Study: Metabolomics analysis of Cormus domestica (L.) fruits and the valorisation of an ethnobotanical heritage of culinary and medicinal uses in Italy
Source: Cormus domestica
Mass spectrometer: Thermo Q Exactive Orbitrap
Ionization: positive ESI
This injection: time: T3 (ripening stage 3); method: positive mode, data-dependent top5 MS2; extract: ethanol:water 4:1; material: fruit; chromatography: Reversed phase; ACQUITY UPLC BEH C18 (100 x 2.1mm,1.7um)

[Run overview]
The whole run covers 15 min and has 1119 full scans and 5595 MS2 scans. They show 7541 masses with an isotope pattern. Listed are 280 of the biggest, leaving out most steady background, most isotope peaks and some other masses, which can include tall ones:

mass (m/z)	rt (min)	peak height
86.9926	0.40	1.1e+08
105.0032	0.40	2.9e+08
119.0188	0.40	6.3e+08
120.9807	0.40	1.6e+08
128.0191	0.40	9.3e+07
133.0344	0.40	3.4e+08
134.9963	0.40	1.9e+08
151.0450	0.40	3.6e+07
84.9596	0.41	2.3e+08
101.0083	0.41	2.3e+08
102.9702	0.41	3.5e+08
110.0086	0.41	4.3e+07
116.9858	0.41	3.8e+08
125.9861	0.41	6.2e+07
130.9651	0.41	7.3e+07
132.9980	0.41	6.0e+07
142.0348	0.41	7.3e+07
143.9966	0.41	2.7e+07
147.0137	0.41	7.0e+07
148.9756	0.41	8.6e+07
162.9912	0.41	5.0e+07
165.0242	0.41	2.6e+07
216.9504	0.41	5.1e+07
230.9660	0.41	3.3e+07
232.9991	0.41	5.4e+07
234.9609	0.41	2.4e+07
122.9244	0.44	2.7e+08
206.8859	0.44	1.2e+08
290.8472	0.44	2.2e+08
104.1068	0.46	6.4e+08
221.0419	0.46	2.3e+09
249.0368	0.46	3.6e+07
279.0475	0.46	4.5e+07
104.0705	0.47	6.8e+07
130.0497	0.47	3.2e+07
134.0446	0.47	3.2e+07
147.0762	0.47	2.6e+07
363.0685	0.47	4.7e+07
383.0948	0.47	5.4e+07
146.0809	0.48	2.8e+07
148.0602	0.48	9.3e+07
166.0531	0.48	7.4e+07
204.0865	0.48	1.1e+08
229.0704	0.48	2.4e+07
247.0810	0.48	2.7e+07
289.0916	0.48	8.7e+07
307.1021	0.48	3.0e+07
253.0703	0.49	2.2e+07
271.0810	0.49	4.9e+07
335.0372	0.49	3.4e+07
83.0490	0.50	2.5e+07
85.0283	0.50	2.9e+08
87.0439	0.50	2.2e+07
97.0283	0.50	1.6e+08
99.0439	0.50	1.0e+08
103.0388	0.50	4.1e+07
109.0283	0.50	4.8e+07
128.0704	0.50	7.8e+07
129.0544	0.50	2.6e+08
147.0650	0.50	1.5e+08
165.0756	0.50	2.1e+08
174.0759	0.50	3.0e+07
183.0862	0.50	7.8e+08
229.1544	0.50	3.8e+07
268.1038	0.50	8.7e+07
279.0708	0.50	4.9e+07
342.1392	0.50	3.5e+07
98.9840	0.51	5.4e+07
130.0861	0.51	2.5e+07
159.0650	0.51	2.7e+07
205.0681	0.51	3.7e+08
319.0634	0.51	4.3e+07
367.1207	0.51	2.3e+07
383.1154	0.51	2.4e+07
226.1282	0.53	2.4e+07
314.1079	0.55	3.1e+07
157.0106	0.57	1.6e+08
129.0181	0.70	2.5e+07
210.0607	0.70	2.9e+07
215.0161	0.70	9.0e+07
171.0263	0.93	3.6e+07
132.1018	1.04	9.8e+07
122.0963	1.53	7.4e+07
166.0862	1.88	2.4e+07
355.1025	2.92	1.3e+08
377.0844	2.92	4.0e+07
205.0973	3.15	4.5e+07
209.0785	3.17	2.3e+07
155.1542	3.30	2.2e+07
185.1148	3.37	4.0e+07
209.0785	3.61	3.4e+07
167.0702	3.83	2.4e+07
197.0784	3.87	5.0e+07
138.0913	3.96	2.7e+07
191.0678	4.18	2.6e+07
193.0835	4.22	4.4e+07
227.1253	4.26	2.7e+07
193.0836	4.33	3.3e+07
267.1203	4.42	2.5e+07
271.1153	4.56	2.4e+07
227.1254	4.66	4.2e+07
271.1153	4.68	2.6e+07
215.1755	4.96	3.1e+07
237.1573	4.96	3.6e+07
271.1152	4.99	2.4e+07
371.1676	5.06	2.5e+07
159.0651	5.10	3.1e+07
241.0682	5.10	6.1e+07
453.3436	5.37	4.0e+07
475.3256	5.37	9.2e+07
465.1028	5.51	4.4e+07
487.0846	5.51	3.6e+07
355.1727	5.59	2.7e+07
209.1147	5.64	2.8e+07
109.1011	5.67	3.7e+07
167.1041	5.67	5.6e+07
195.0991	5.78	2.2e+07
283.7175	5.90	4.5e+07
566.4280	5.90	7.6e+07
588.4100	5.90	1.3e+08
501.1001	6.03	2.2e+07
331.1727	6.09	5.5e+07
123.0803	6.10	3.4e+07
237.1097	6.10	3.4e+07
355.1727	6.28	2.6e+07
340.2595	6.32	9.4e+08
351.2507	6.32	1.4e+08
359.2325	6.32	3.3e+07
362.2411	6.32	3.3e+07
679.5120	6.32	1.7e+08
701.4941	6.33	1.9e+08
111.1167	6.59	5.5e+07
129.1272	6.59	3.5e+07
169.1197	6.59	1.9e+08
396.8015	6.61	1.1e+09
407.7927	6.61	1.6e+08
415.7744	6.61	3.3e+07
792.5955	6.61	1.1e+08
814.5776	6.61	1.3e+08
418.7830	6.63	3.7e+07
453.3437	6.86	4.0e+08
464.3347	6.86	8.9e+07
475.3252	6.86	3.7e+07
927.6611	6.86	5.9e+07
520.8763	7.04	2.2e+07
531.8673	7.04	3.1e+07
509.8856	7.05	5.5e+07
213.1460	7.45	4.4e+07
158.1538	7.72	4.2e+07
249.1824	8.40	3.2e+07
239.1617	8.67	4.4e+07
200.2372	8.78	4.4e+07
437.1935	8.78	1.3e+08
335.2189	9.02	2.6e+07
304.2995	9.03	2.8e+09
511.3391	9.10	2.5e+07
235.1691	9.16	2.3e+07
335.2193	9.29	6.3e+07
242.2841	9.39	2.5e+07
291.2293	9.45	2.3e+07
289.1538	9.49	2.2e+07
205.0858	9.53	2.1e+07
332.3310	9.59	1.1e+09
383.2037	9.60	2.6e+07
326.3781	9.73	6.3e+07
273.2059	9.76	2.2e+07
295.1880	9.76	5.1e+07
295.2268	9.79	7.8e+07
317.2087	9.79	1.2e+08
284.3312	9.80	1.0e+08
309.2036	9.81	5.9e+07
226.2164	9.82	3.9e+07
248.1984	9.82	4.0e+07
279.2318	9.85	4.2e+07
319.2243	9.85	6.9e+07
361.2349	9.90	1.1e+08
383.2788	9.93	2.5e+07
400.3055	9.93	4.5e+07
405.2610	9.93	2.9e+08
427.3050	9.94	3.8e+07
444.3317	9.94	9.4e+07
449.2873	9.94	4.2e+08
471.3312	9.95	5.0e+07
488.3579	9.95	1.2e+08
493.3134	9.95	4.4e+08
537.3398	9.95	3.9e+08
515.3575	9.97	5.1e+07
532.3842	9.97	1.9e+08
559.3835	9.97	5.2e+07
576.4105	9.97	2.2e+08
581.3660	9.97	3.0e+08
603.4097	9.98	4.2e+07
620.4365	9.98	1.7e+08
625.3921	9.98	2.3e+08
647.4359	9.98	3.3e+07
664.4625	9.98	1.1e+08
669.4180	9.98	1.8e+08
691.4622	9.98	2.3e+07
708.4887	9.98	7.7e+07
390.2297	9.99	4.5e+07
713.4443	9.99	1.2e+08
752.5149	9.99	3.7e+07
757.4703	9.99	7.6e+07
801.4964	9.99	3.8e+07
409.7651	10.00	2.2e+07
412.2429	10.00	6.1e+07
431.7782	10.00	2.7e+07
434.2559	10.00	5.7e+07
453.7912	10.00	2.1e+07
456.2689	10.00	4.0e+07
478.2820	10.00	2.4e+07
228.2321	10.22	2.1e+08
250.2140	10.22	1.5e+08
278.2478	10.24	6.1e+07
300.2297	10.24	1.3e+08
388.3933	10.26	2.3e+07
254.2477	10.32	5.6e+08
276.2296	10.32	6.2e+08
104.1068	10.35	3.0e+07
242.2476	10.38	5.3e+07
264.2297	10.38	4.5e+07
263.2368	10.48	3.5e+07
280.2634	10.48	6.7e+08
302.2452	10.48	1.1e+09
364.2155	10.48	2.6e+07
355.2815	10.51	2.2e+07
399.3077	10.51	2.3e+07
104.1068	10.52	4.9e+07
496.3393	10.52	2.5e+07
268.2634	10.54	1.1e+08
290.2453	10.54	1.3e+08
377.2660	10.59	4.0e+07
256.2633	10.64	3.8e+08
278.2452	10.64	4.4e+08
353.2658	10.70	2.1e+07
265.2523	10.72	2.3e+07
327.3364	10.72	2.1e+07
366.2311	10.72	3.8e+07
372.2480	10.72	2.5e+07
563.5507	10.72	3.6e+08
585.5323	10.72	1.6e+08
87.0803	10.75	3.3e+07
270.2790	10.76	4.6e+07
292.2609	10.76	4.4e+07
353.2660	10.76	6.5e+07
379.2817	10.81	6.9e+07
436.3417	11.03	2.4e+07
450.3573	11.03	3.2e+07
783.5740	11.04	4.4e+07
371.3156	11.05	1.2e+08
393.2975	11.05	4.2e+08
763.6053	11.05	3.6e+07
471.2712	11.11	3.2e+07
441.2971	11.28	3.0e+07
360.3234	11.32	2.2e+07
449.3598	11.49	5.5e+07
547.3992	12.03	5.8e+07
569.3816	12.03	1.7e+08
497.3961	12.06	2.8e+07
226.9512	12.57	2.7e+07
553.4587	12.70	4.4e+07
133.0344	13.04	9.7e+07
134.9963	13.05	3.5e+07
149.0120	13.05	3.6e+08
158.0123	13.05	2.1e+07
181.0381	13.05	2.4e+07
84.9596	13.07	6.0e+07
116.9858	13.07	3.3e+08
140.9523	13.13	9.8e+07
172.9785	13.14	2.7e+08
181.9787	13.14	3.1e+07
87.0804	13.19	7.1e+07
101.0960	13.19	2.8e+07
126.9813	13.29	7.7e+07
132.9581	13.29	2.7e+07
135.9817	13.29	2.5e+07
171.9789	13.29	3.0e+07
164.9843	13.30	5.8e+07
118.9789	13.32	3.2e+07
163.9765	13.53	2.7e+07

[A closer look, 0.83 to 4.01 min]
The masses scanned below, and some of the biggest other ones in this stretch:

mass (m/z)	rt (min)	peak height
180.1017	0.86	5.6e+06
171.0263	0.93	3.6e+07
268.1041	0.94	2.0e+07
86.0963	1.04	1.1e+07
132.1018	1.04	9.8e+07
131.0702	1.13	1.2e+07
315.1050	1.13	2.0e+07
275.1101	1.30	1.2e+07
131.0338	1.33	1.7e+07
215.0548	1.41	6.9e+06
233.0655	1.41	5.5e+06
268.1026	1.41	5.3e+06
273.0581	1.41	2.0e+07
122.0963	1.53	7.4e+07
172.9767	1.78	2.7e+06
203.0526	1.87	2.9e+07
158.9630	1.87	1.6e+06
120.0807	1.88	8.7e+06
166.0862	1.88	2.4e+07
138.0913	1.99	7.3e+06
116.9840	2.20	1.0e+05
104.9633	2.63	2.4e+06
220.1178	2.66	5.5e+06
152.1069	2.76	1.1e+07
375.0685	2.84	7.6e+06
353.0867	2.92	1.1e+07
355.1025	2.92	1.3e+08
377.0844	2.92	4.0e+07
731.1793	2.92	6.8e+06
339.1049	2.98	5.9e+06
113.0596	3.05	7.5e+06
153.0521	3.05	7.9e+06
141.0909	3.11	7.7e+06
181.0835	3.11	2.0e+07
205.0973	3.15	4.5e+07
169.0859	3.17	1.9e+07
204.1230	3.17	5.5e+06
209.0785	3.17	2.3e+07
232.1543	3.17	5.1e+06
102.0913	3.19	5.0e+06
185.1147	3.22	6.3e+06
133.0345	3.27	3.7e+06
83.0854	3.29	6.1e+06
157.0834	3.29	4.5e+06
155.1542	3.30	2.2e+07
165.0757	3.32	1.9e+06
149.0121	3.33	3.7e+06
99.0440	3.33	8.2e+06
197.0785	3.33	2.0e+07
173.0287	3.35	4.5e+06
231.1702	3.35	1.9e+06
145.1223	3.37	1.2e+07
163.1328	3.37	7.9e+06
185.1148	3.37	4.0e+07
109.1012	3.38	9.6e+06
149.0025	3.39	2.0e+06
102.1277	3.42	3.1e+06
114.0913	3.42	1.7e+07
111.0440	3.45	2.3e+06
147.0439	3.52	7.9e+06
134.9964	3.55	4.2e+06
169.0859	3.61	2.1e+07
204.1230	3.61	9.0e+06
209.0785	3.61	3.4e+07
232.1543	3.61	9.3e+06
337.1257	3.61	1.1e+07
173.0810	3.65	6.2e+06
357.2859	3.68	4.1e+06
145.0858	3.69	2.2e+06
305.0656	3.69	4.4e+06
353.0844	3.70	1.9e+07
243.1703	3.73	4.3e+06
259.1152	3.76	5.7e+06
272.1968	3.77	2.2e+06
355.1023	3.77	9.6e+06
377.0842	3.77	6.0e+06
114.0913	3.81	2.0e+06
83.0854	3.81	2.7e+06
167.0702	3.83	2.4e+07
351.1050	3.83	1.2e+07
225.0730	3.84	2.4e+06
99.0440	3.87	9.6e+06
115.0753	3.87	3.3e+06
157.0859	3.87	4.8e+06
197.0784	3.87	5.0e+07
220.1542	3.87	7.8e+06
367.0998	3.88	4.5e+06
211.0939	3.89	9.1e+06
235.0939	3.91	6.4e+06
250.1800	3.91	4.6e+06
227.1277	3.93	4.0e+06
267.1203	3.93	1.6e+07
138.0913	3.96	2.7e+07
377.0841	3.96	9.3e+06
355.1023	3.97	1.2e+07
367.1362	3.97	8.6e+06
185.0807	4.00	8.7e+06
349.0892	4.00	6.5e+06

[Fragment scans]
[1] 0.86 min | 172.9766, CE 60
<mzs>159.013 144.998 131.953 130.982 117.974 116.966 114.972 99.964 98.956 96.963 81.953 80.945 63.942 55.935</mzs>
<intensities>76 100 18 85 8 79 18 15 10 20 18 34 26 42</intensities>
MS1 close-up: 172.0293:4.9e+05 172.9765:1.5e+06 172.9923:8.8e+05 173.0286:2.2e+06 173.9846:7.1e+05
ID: Likely inorganic or metal-containing ion. The spectrum may be mixed.

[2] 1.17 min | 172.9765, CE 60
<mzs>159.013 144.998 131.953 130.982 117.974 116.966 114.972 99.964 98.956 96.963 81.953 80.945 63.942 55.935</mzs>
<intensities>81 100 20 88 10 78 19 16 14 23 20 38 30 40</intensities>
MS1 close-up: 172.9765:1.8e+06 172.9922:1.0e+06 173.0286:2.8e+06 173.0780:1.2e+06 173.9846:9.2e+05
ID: Likely inorganic or metal-containing ion. The spectrum may be mixed.

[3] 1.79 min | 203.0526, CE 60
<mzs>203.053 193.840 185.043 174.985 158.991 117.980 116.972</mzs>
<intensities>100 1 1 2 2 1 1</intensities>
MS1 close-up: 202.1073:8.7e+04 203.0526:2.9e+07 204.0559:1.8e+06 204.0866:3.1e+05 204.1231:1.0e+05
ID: Ion formula probably C6H12NaO6+. This scan alone may not settle the call.

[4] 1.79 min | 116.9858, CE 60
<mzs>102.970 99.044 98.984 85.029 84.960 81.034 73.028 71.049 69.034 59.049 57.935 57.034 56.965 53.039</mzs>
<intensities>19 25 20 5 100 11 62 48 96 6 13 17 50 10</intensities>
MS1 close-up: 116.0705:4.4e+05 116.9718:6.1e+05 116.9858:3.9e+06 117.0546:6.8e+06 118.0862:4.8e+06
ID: Likely inorganic or metal-containing ion. This scan alone may not settle the call. The spectrum may be mixed.

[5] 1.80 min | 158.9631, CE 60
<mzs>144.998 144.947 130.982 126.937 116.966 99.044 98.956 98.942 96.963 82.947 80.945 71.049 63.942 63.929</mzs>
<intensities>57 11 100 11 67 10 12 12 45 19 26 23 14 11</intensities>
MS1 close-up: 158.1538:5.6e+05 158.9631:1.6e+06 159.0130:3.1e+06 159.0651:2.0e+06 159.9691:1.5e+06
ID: Likely salt cluster ion. The spectrum may be mixed.

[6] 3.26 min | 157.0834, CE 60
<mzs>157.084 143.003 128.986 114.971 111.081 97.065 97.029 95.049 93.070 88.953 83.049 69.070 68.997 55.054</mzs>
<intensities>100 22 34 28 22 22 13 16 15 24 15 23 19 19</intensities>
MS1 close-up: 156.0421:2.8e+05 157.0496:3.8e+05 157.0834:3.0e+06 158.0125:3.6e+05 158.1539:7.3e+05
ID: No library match. Formula: undetermined. Small ions: 97.029 C5H5O2+, 83.049 C5H7O+.

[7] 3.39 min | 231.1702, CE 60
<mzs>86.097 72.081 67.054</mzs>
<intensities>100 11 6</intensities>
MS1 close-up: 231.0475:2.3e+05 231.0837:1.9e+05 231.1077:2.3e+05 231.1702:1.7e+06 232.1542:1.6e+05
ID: Tentatively H-Ile-Val-OH, CCC(C)C(N)C(=O)NC(C(=O)O)C(C)C or a related isomer (C11H22N2O3, [M+H]+). Likely class: Carboxylic acids and derivatives.
Annotated peaks: 67.054 C5H7+ | 72.081 C4H10N+ | 86.097 C5H12N+

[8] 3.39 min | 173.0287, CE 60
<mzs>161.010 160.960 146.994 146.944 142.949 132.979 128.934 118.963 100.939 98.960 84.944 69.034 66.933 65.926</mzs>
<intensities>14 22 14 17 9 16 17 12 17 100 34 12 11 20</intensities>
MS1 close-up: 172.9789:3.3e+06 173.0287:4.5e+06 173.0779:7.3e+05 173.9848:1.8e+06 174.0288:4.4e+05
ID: Likely inorganic or metal-containing ion. The spectrum may be mixed.

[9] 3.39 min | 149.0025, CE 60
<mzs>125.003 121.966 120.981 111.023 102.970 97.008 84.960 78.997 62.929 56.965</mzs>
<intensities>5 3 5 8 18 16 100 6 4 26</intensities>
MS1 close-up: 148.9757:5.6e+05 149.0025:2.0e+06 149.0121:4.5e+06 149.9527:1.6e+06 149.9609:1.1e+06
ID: Probably not a sample metabolite as such: calcium adduct ion, CaC5H5N2O+. The spectrum may be mixed.

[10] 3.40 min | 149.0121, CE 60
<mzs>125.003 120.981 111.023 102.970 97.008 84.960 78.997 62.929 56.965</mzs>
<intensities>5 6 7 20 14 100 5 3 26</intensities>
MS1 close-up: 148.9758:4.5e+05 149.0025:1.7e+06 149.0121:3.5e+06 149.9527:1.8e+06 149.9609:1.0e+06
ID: Probably not a sample metabolite as such: calcium adduct ion, CaC3H9O4+.

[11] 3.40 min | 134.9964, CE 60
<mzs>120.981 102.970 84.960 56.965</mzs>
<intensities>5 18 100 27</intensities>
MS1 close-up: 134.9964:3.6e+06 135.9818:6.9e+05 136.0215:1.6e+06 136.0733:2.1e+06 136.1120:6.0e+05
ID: Probably not a sample metabolite as such: calcium adduct ion, CaC2H7O4+.

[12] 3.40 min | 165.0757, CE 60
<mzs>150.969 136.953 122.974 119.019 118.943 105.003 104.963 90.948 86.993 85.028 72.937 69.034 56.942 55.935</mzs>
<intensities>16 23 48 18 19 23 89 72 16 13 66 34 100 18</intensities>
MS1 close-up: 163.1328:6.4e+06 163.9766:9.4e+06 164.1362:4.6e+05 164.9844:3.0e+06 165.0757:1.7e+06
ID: Ion C6H13O5+, likely [M+H]+ of C6H12O5; structure open. Much of the strong signal is not assigned to this ion. The spectrum may be mixed.

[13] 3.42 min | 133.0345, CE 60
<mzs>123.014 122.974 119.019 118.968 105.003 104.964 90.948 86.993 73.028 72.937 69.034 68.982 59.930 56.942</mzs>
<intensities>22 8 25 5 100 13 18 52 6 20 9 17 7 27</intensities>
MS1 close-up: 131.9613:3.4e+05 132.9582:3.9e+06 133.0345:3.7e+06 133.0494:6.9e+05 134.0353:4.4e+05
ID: Probably not a sample metabolite as such: magnesium adduct ion, MgC3H9O4+. The spectrum may be mixed.

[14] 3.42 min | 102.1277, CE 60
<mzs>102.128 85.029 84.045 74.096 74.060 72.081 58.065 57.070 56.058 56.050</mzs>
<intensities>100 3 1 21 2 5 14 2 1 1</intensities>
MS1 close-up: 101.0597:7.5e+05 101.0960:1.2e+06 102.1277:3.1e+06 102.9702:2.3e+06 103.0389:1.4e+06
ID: Tentatively Triethylamine, CCN(CC)CC (C6H15N, [M+H]+). Likely class: Organonitrogen compounds.
Structure candidates for C6H15N [M+H]+, most likely first: Triethylamine, CCN(CC)CC (62%) | something else (38%)
Annotated peaks: 57.070 C4H9+ (loss of C2H7N) | 58.065 C3H8N+ (loss of C3H8) | 72.081 C4H10N+ (loss of C2H6) | 74.096 C4H12N+ (loss of C2H4) | 102.128 precursor

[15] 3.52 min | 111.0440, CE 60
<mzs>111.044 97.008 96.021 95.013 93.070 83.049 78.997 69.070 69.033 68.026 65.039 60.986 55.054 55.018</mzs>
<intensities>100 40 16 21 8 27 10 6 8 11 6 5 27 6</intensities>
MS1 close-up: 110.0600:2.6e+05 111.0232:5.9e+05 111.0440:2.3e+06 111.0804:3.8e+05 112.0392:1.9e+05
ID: Ion C6H7O2+, likely [M+H]+ of C6H6O2; structure open.
Structure candidates for C6H6O2 [M+H]+, most likely first: 2-Acetylfuran, CC(=O)c1ccco1 (6%) | Hydroquinone, Oc1ccc(O)cc1 (6%) | Resorcinol, Oc1cccc(O)c1 (6%) | Catechol, Oc1ccccc1O (4%) | something else (78%)
Annotated peaks: 55.018 C3H3O+ (loss of C3H4O) | 55.054 C4H7+ (loss of C2O2) | 65.039 C5H5+ (loss of CH2O2) | 69.033 C4H5O+ (loss of C2H2O) | 83.049 C5H7O+ (loss of CO) | 95.013 C5H3O2+ (loss of CH4) | 96.021 C5H4O2+• | 111.044 precursor

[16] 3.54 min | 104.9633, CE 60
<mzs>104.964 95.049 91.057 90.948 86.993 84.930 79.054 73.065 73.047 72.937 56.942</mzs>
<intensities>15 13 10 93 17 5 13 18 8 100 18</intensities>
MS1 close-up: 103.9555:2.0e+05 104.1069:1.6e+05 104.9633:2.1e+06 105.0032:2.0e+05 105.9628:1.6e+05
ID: Probably not a sample metabolite as such: iron adduct ion, FeCH5O2+.

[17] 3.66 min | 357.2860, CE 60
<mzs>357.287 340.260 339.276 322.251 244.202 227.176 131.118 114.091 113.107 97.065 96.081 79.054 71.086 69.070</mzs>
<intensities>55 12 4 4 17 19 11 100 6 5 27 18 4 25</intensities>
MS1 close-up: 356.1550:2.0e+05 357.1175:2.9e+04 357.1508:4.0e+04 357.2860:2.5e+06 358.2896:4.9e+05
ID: Ion C18H37N4O3+, likely [M+H]+ of C18H36N4O3; structure open.
Structure candidates for C18H36N4O3 [M+H]+, most likely first: NCCCCCC(=O)NCCCCCC(=O)NCCCCCC(N)=O (in silico) (21%) | something else (79%)
Annotated peaks: 69.070 C5H9+ | 71.086 C5H11+ | 79.054 C6H7+ | 96.081 C6H10N+ | 97.065 C6H9O+ | 113.107 C6H13N2+ | 114.091 C6H12NO+ | 131.118 C6H15N2O+ | 227.176 C12H23N2O2+ | 244.202 C12H26N3O2+ | 340.260 C18H34N3O3+ (loss of NH3) | 357.287 precursor

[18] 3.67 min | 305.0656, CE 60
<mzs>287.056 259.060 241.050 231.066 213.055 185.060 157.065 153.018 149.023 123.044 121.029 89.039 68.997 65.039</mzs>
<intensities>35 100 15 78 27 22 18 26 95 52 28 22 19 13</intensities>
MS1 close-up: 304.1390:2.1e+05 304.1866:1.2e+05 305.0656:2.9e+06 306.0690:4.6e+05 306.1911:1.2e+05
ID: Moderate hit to Taxifolin, O=C1c2c(O)cc(O)cc2OC(c2ccc(O)c(O)c2)C1O; C15H12O7 as [M+H]+. The formula is firmer than the structure. Alternative with the same formula: 2-(3,4-dihydroxyphenyl)-3,5,7-trihydroxy-2,3-dihydrochromen-4-one (O=C1C(O)c2c(O)cc(O)cc2OC1c1ccc(O)c(O)c1). Class: Flavonoids.
Annotated peaks: 65.039 C5H5+ | 68.997 C3HO2+ | 121.029 C7H5O2+ | 123.044 C7H7O2+ | 149.023 C8H5O3+ | 153.018 C7H5O4+ | 157.065 C11H9O+ | 185.060 C12H9O2+ | 213.055 C13H9O3+ (loss of C2H4O4) | 231.066 C13H11O4+ (loss of C2H2O3) | 241.050 C14H9O4+ (loss of CH2O2 + H2O) | 259.060 C14H11O5+ (loss of CH2O2) | 287.056 C15H11O6+ (loss of H2O)

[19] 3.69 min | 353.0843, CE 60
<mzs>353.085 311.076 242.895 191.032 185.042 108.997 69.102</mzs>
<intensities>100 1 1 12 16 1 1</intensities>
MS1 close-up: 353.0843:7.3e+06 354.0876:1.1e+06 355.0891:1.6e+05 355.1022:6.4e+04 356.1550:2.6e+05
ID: Ion C14H18NaO9+, likely [M+Na]+ of C14H18O9; structure open. Likely class: Organooxygen compounds.
Structure candidates for C14H18O9 [M+Na]+, most likely first: Myrciaphenone A, CC(=O)c1c(O)cc(O)cc1OC1OC(CO)C(O)C(O)C1O (12%) | Phloracetophenone 4'-O-glucoside, CC(=O)c1c(O)cc(OC2OC(CO)C(O)C(O)C2O)cc1O (5%) | something else (83%)
Annotated peaks: 185.042 C6H10NaO5+ | 191.032 C8H8NaO4+ | 311.076 C14H15O8+ | 353.085 precursor

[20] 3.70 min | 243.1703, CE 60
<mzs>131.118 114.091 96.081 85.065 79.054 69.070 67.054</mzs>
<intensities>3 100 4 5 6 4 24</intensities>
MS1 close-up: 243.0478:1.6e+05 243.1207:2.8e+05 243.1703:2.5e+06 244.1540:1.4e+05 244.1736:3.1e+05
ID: Ion C12H23N2O3+, likely [M+H]+ of C12H22N2O3; structure open. Likely class: Fatty Acyls.
Annotated peaks: 67.054 C5H7+ | 69.070 C5H9+ | 79.054 C6H7+ | 85.065 C5H9O+ | 96.081 C6H10N+ | 114.091 C6H12NO+

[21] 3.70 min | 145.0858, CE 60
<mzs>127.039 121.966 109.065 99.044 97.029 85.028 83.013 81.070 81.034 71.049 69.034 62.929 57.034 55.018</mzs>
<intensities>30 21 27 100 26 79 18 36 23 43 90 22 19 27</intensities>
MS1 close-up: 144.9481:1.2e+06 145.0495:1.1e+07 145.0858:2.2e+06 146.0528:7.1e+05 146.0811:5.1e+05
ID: Ion C7H13O3+, likely [M+H]+ of C7H12O3; structure open. The spectrum may be mixed.
Annotated peaks: 55.018 C3H3O+ (loss of C4H10O2) | 57.034 C3H5O+ (loss of C4H8O2) | 69.034 C4H5O+ (loss of C3H8O2) | 71.049 C4H7O+ (loss of C3H6O2) | 81.034 C5H5O+ | 81.070 C6H9+ (loss of CH2O2 + H2O) | 83.013 C4H3O2+ | 85.028 C4H5O2+ (loss of C3H8O) | 97.029 C5H5O2+ | 99.044 C5H7O2+ (loss of C2H6O) | 109.065 C7H9O+ (loss of 2 H2O)

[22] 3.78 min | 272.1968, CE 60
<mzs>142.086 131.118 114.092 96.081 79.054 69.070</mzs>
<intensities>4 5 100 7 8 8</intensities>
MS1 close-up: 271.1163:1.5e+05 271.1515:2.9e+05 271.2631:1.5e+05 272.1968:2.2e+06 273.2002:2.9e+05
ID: Ion C13H26N3O3+, likely [M+H]+ of C13H25N3O3; structure open.
Structure candidates for C13H25N3O3 [M+H]+, most likely first: NC(=O)CCCCCNC(=O)CCCCCNC=O (in silico) (12%) | something else (88%)
Annotated peaks: 69.070 C5H9+ | 79.054 C6H7+ | 96.081 C6H10N+ | 114.092 C6H12NO+ | 131.118 C6H15N2O+

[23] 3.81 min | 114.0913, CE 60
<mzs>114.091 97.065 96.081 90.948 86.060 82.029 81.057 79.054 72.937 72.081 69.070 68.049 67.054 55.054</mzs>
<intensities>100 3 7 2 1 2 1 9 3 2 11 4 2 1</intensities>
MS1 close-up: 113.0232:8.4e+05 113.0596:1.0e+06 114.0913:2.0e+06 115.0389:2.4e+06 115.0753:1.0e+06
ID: The ion is C6H12NO+.
Annotated peaks: 55.054 C4H7+ (loss of C2H5NO) | 67.054 C5H7+ (loss of CH5NO) | 68.049 C4H6N+ (loss of C2H6O) | 69.070 C5H9+ (loss of CH3NO) | 72.081 C4H10N+ (loss of C2H2O) | 79.054 C6H7+ (loss of H2O + NH3) | 86.060 C4H8NO+ (loss of C2H4) | 96.081 C6H10N+ (loss of H2O) | 97.065 C6H9O+ (loss of NH3) | 114.091 precursor

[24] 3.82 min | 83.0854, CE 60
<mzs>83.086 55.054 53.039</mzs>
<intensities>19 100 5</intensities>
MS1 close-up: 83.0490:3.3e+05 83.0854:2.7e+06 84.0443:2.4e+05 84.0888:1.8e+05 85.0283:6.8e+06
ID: The ion is C6H11+.
Annotated peaks: 53.039 C4H5+ (loss of C2H6) | 55.054 C4H7+ (loss of C2H4) | 83.086 precursor

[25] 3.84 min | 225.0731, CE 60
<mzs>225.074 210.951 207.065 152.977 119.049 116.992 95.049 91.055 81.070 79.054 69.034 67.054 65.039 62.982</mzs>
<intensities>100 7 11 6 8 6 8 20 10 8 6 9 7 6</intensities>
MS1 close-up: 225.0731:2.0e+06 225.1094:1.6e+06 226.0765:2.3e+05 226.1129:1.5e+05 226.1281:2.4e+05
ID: The ion is C9H14NaO5+. This ion alone may not settle the call.
Annotated peaks: 65.039 C5H5+ | 67.054 C5H7+ | 69.034 C4H5O+ | 79.054 C6H7+ | 81.070 C6H9+ | 91.055 C7H7+ | 95.049 C6H7O+ | 119.049 C8H7O+ | 225.074 precursor

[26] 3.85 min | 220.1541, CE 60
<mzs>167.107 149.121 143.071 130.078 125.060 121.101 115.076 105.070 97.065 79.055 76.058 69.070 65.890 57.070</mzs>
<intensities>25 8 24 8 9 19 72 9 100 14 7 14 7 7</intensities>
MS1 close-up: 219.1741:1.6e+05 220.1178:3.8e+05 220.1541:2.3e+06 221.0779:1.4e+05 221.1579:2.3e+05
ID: The ion is C10H22NO4+.
Annotated peaks: 57.070 C4H9+ | 69.070 C5H9+ | 79.055 C6H7+ | 97.065 C6H9O+ | 105.070 C8H9+ | 115.076 C6H11O2+ | 121.101 C9H13+ | 125.060 C7H9O2+ | 143.071 C7H11O3+ | 167.107 C10H15O2+ (loss of 2 H2O + NH3)

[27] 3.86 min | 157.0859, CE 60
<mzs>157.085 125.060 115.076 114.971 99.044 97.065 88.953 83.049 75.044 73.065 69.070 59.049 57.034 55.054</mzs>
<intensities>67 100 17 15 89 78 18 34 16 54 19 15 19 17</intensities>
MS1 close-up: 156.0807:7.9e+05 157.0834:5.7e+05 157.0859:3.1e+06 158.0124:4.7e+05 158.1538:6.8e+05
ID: The ion is C8H13O3+.
Annotated peaks: 55.054 C4H7+ | 57.034 C3H5O+ | 59.049 C3H7O+ (loss of C5H6O2) | 69.070 C5H9+ (loss of C3H4O3) | 73.065 C4H9O+ (loss of C4H4O2) | 75.044 C3H7O2+ (loss of C5H6O) | 83.049 C5H7O+ (loss of C3H6O2) | 97.065 C6H9O+ (loss of C2H4O2) | 99.044 C5H7O2+ (loss of C3H6O) | 115.076 C6H11O2+ (loss of C2H2O) | 125.060 C7H9O2+ (loss of CH4O) | 157.085 precursor

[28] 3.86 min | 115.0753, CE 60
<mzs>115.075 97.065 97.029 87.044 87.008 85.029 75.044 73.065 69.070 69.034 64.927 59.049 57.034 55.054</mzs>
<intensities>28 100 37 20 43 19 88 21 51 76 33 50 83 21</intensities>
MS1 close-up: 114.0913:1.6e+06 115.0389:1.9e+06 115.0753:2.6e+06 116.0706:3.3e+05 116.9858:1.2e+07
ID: The ion is C6H11O2+.
Annotated peaks: 55.054 C4H7+ (loss of C2H4O2) | 57.034 C3H5O+ (loss of C3H6O) | 59.049 C3H7O+ (loss of C3H4O) | 69.034 C4H5O+ (loss of C2H6O) | 69.070 C5H9+ (loss of CH2O2) | 73.065 C4H9O+ (loss of C2H2O) | 75.044 C3H7O2+ (loss of C3H4) | 85.029 C4H5O2+ (loss of C2H6) | 87.044 C4H7O2+ (loss of C2H4) | 97.065 C6H9O+ (loss of H2O) | 115.075 precursor

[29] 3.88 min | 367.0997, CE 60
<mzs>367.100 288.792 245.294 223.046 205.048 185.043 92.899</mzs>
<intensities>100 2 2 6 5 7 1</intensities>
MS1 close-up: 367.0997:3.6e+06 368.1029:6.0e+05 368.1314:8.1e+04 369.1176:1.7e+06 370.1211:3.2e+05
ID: Ion C15H20NaO9+, likely [M+Na]+ of C15H20O9; structure open.
Annotated peaks: 185.043 C6H10NaO5+ | 205.048 C9H10NaO4+ | 367.100 precursor

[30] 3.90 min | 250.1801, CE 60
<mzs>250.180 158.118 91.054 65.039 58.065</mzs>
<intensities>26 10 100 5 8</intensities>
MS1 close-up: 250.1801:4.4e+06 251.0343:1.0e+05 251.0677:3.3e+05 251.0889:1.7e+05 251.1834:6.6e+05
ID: Ion C15H24NO2+, likely [M]+ of C15H24NO2; structure open. Likely class: Benzene and substituted derivatives.
Structure candidates for C15H24NO2 [M]+, most likely first: C[N+](C)(CCCCCC(=O)O)Cc1ccccc1 (in silico) (23%) | something else (77%)
Annotated peaks: 58.065 C3H8N+ | 65.039 C5H5+ | 91.054 C7H7+ | 158.118 C8H16NO2+ (loss of C7H8) | 250.180 precursor

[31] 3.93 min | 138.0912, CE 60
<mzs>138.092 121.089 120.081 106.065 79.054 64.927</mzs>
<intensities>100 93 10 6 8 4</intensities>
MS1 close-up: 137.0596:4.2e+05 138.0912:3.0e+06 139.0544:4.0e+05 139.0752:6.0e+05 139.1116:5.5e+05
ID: The ion is C8H12NO+.
Structure candidates, most likely first: 2,4,6-Trimethylpyridine 1-oxide, Cc1cc(C)[n+]([O-])c(C)c1 as [M+H]+ (17%) | 1-hydroxy-2,3,6-trimethylpyridin-1-ium, Cc1ccc(C)[n+](O)c1C as [M]+ (6%) | something else (77%)
Annotated peaks: 79.054 C6H7+ (loss of C2H5NO) | 106.065 C7H8N+ (loss of CH4O) | 120.081 C8H10N+ (loss of H2O) | 121.089 C8H11N+• | 138.092 precursor

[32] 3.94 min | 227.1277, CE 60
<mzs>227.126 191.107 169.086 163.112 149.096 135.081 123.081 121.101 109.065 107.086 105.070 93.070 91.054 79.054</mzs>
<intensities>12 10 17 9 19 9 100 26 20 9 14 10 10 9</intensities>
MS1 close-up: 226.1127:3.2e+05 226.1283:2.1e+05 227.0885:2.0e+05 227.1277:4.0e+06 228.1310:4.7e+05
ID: The ion is C12H19O4+.
Annotated peaks: 79.054 C6H7+ | 91.054 C7H7+ | 93.070 C7H9+ | 105.070 C8H9+ | 107.086 C8H11+ | 109.065 C7H9O+ | 121.101 C9H13+ | 123.081 C8H11O+ | 135.081 C9H11O+ (loss of C3H8O3) | 149.096 C10H13O+ (loss of C2H6O3) | 163.112 C11H15O+ (loss of CH2O2 + H2O) | 169.086 C9H13O3+ (loss of C3H6O) | 191.107 C12H15O2+ (loss of 2 H2O) | 227.126 precursor

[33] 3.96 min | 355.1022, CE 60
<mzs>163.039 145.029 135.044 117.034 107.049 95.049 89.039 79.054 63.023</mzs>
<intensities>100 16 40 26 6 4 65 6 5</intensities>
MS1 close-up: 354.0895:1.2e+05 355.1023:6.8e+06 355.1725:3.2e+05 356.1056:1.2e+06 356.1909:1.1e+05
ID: C16H18O9, seen as [M+H]+. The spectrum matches Chlorogenic Acid, O=C(C=Cc1ccc(O)c(O)c1)OC1CC(O)(C(=O)O)CC(O)C1O (MSI level 2). Ambiguous: Cryptochlorogenic acid (O=C(C=Cc1ccc(O)c(O)c1)OC1C(O)CC(O)(C(=O)O)CC1O) fits too. Compound class: Organic oxygen compounds / Organooxygen compounds.
Annotated peaks: 63.023 C5H3+ | 79.054 C6H7+ | 89.039 C7H5+ | 95.049 C6H7O+ | 107.049 C7H7O+ | 117.034 C8H5O+ | 135.044 C8H7O2+ | 145.029 C9H5O2+ | 163.039 C9H7O3+

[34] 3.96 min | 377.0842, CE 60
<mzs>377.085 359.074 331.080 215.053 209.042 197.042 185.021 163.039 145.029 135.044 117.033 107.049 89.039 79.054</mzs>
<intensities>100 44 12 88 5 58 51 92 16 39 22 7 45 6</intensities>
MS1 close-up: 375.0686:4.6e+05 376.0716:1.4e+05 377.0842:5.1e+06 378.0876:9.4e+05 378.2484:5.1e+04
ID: Comes out with scan 33, and together they fit one molecule, C16H18O9, as [M+H]+ there and [M+Na]+ here. Likely Chlorogenic Acid, O=C(C=Cc1ccc(O)c(O)c1)OC1CC(O)(C(=O)O)CC(O)C1O (C16H18O9, [M+Na]+). Likely class: Organooxygen compounds.
Structure candidates for C16H18O9 [M+Na]+, most likely first: Chlorogenic Acid, O=C(C=Cc1ccc(O)c(O)c1)OC1CC(O)(C(=O)O)CC(O)C1O (72%) | Cryptochlorogenic acid, O=C(C=Cc1ccc(O)c(O)c1)OC1C(O)CC(O)(C(=O)O)CC1O (5%) | 1-Caffeoylquinic acid, O=C(C=Cc1ccc(O)c(O)c1)OC1(C(=O)O)CC(O)C(O)C(O)C1 (3%) | something else (20%)
Annotated peaks: 79.054 C6H7+ | 89.039 C7H5+ | 107.049 C7H7O+ | 117.033 C8H5O+ | 135.044 C8H7O2+ (*C=Cc1ccc(O)c(O)c1) | 145.029 C9H5O2+ | 163.039 C9H7O3+ caffeoyl acylium | 185.021 C9H6NaO3+ | 197.042 C7H10NaO5+ | 209.042 C8H10NaO5+ | 215.053 C7H12NaO6+ | 359.074 C16H16NaO8+ (loss of H2O) | 377.085 precursor

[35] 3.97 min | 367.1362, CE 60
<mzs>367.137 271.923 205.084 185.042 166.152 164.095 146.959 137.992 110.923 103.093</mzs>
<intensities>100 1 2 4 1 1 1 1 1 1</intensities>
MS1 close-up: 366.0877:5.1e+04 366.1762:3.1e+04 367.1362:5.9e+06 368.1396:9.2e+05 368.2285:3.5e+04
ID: Ion formula probably C16H24NaO8+.
Annotated peaks: 185.042 C6H10NaO5+ | 205.084 C10H14NaO3+ | 367.137 precursor

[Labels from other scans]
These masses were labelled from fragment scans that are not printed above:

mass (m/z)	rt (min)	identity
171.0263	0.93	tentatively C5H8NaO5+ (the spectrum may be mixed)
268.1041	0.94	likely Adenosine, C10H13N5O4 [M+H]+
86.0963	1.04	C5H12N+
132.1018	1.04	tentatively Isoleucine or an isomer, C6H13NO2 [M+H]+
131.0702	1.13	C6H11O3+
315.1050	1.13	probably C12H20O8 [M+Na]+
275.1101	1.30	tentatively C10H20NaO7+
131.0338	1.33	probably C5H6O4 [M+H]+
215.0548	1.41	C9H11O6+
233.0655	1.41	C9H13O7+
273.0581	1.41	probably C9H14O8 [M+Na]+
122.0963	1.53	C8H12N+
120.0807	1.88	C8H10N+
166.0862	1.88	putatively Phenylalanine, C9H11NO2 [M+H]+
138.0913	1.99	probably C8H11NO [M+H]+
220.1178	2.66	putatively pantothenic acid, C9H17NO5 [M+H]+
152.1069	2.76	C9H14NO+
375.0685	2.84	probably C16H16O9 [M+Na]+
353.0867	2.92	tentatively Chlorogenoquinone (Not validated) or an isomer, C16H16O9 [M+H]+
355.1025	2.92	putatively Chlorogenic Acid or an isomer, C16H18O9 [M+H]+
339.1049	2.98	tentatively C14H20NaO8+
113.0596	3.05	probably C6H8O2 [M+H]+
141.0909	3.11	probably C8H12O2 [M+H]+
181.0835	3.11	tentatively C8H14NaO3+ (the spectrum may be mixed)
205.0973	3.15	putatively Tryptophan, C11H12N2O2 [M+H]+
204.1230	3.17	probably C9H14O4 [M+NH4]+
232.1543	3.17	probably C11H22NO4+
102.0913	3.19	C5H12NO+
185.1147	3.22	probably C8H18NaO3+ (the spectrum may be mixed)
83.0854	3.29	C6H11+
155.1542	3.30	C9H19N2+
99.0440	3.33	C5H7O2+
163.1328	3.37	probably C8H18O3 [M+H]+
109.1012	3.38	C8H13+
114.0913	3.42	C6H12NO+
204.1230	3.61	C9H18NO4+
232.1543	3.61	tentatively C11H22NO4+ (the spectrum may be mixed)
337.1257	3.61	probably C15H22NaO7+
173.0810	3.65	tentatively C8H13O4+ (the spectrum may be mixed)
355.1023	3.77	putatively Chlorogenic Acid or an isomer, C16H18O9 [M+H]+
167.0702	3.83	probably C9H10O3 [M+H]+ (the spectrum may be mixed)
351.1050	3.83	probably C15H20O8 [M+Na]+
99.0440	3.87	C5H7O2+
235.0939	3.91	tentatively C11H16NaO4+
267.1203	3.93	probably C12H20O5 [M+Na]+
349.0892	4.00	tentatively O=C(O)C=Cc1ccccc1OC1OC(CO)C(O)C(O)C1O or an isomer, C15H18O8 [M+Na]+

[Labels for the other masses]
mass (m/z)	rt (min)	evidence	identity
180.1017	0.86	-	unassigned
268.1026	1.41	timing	probably [M+NH4]+ of the molecule that gives 273.0581 (C9H14O8)
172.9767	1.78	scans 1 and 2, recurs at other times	probably an inorganic or metal-containing ion (perhaps background, or a peak's tail)
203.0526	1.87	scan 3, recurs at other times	tentatively C6H12NaO6+ (perhaps background, or a peak's tail)
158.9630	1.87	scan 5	probably a salt cluster ion
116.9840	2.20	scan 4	probably an inorganic or metal-containing ion
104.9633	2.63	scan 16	probably an iron adduct ion
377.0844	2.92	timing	probably [M+Na]+ of the molecule that gives 355.1025 (putatively Chlorogenic Acid or an isomer)
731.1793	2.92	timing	probably [2M+Na]+ of the molecule that gives 355.1025 (putatively Chlorogenic Acid or an isomer)
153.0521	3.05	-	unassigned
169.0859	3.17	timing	probably [M+H-H2O]+ of the molecule that gives 204.1230 (C9H14O4)
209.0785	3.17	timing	probably [M+Na]+ of the molecule that gives 204.1230 (C9H14O4)
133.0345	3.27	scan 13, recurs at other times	probably a magnesium adduct ion (perhaps background, or a peak's tail)
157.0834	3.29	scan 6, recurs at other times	unassigned (perhaps background, or a peak's tail)
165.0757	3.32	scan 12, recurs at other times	probably C6H12O5 [M+H]+ (the spectrum may be mixed) (perhaps background, or a peak's tail)
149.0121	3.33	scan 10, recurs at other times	probably a calcium adduct ion (perhaps background, or a peak's tail)
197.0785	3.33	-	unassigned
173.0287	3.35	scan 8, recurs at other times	probably an inorganic or metal-containing ion (perhaps background, or a peak's tail)
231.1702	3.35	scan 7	tentatively H-Ile-Val-OH or an isomer, C11H22N2O3 [M+H]+
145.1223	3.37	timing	probably [M+H-H2O]+ of the molecule that gives 163.1328 (C8H18O3)
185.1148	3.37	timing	probably [M+Na]+ of the molecule that gives 163.1328 (C8H18O3)
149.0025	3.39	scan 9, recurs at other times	probably a calcium adduct ion (perhaps background, or a peak's tail)
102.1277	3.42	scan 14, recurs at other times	tentatively Triethylamine, C6H15N [M+H]+, usually a lab contaminant (perhaps background, or a peak's tail)
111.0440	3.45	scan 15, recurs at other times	probably C6H6O2 [M+H]+ (perhaps background, or a peak's tail)
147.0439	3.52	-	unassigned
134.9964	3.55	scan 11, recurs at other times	probably a calcium adduct ion (perhaps background, or a peak's tail)
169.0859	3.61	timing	probably [M+H-H2O]+ of the molecule that gives 204.1230 (C9H14O4)
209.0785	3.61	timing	probably [M+Na]+ of the molecule that gives 204.1230 (C9H14O4)
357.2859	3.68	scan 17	probably C18H36N4O3 [M+H]+
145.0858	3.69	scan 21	probably C7H12O3 [M+H]+ (the spectrum may be mixed)
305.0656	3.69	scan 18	tentatively Taxifolin or an isomer, C15H12O7 [M+H]+
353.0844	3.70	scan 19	probably C14H18O9 [M+Na]+
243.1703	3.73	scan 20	probably C12H22N2O3 [M+H]+
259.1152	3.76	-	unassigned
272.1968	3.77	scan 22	probably C13H25N3O3 [M+H]+
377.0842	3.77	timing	probably [M+Na]+ of the molecule that gives 355.1023 (putatively Chlorogenic Acid or an isomer)
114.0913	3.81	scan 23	C6H12NO+
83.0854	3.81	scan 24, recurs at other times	C6H11+ (perhaps background, or a peak's tail)
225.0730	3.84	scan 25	probably C9H14NaO5+
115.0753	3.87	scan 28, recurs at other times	C6H11O2+ (perhaps background, or a peak's tail)
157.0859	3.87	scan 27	C8H13O3+
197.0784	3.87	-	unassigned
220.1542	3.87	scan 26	C10H22NO4+
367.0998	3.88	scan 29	probably C15H20O9 [M+Na]+
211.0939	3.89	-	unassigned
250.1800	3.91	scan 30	probably C15H24NO2 [M]+
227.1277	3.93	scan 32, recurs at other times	C12H19O4+ (perhaps background, or a peak's tail)
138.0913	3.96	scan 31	C8H12NO+
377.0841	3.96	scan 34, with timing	probably [M+Na]+ of the molecule that gives 355.1023 (putatively Chlorogenic Acid or an isomer)
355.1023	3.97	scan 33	putatively Chlorogenic Acid or an isomer, C16H18O9 [M+H]+
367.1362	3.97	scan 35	tentatively C16H24NaO8+
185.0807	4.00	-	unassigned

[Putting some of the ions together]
- At 1.41 min, 2 masses probably come from one molecule, C9H14O8: 273.0581 [M+Na]+ and 268.1026 [M+NH4]+.
- At 2.92 min, 3 masses probably come from one molecule, putatively Chlorogenic Acid or an isomer (C16H18O9): 355.1025 [M+H]+, 377.0844 [M+Na]+ and 731.1793 [2M+Na]+.
- At 3.17 min, 3 masses probably come from one molecule, C9H14O4: 204.1230 [M+NH4]+, 209.0785 [M+Na]+ and 169.0859 [M+H-H2O]+.
- At 3.37 min, 3 masses probably come from one molecule, C8H18O3: 163.1328 [M+H]+, 185.1148 [M+Na]+ and 145.1223 [M+H-H2O]+.
- At 3.61 min, 3 masses probably come from one molecule, C9H14O4: 204.1230 [M+NH4]+, 209.0785 [M+Na]+ and 169.0859 [M+H-H2O]+.
- At 3.77 min, 2 masses probably come from one molecule, putatively Chlorogenic Acid or an isomer (C16H18O9): 355.1023 [M+H]+ and 377.0842 [M+Na]+.
- At 3.97 min, 2 masses probably come from one molecule, putatively Chlorogenic Acid or an isomer (C16H18O9): 355.1023 [M+H]+ and 377.0841 [M+Na]+.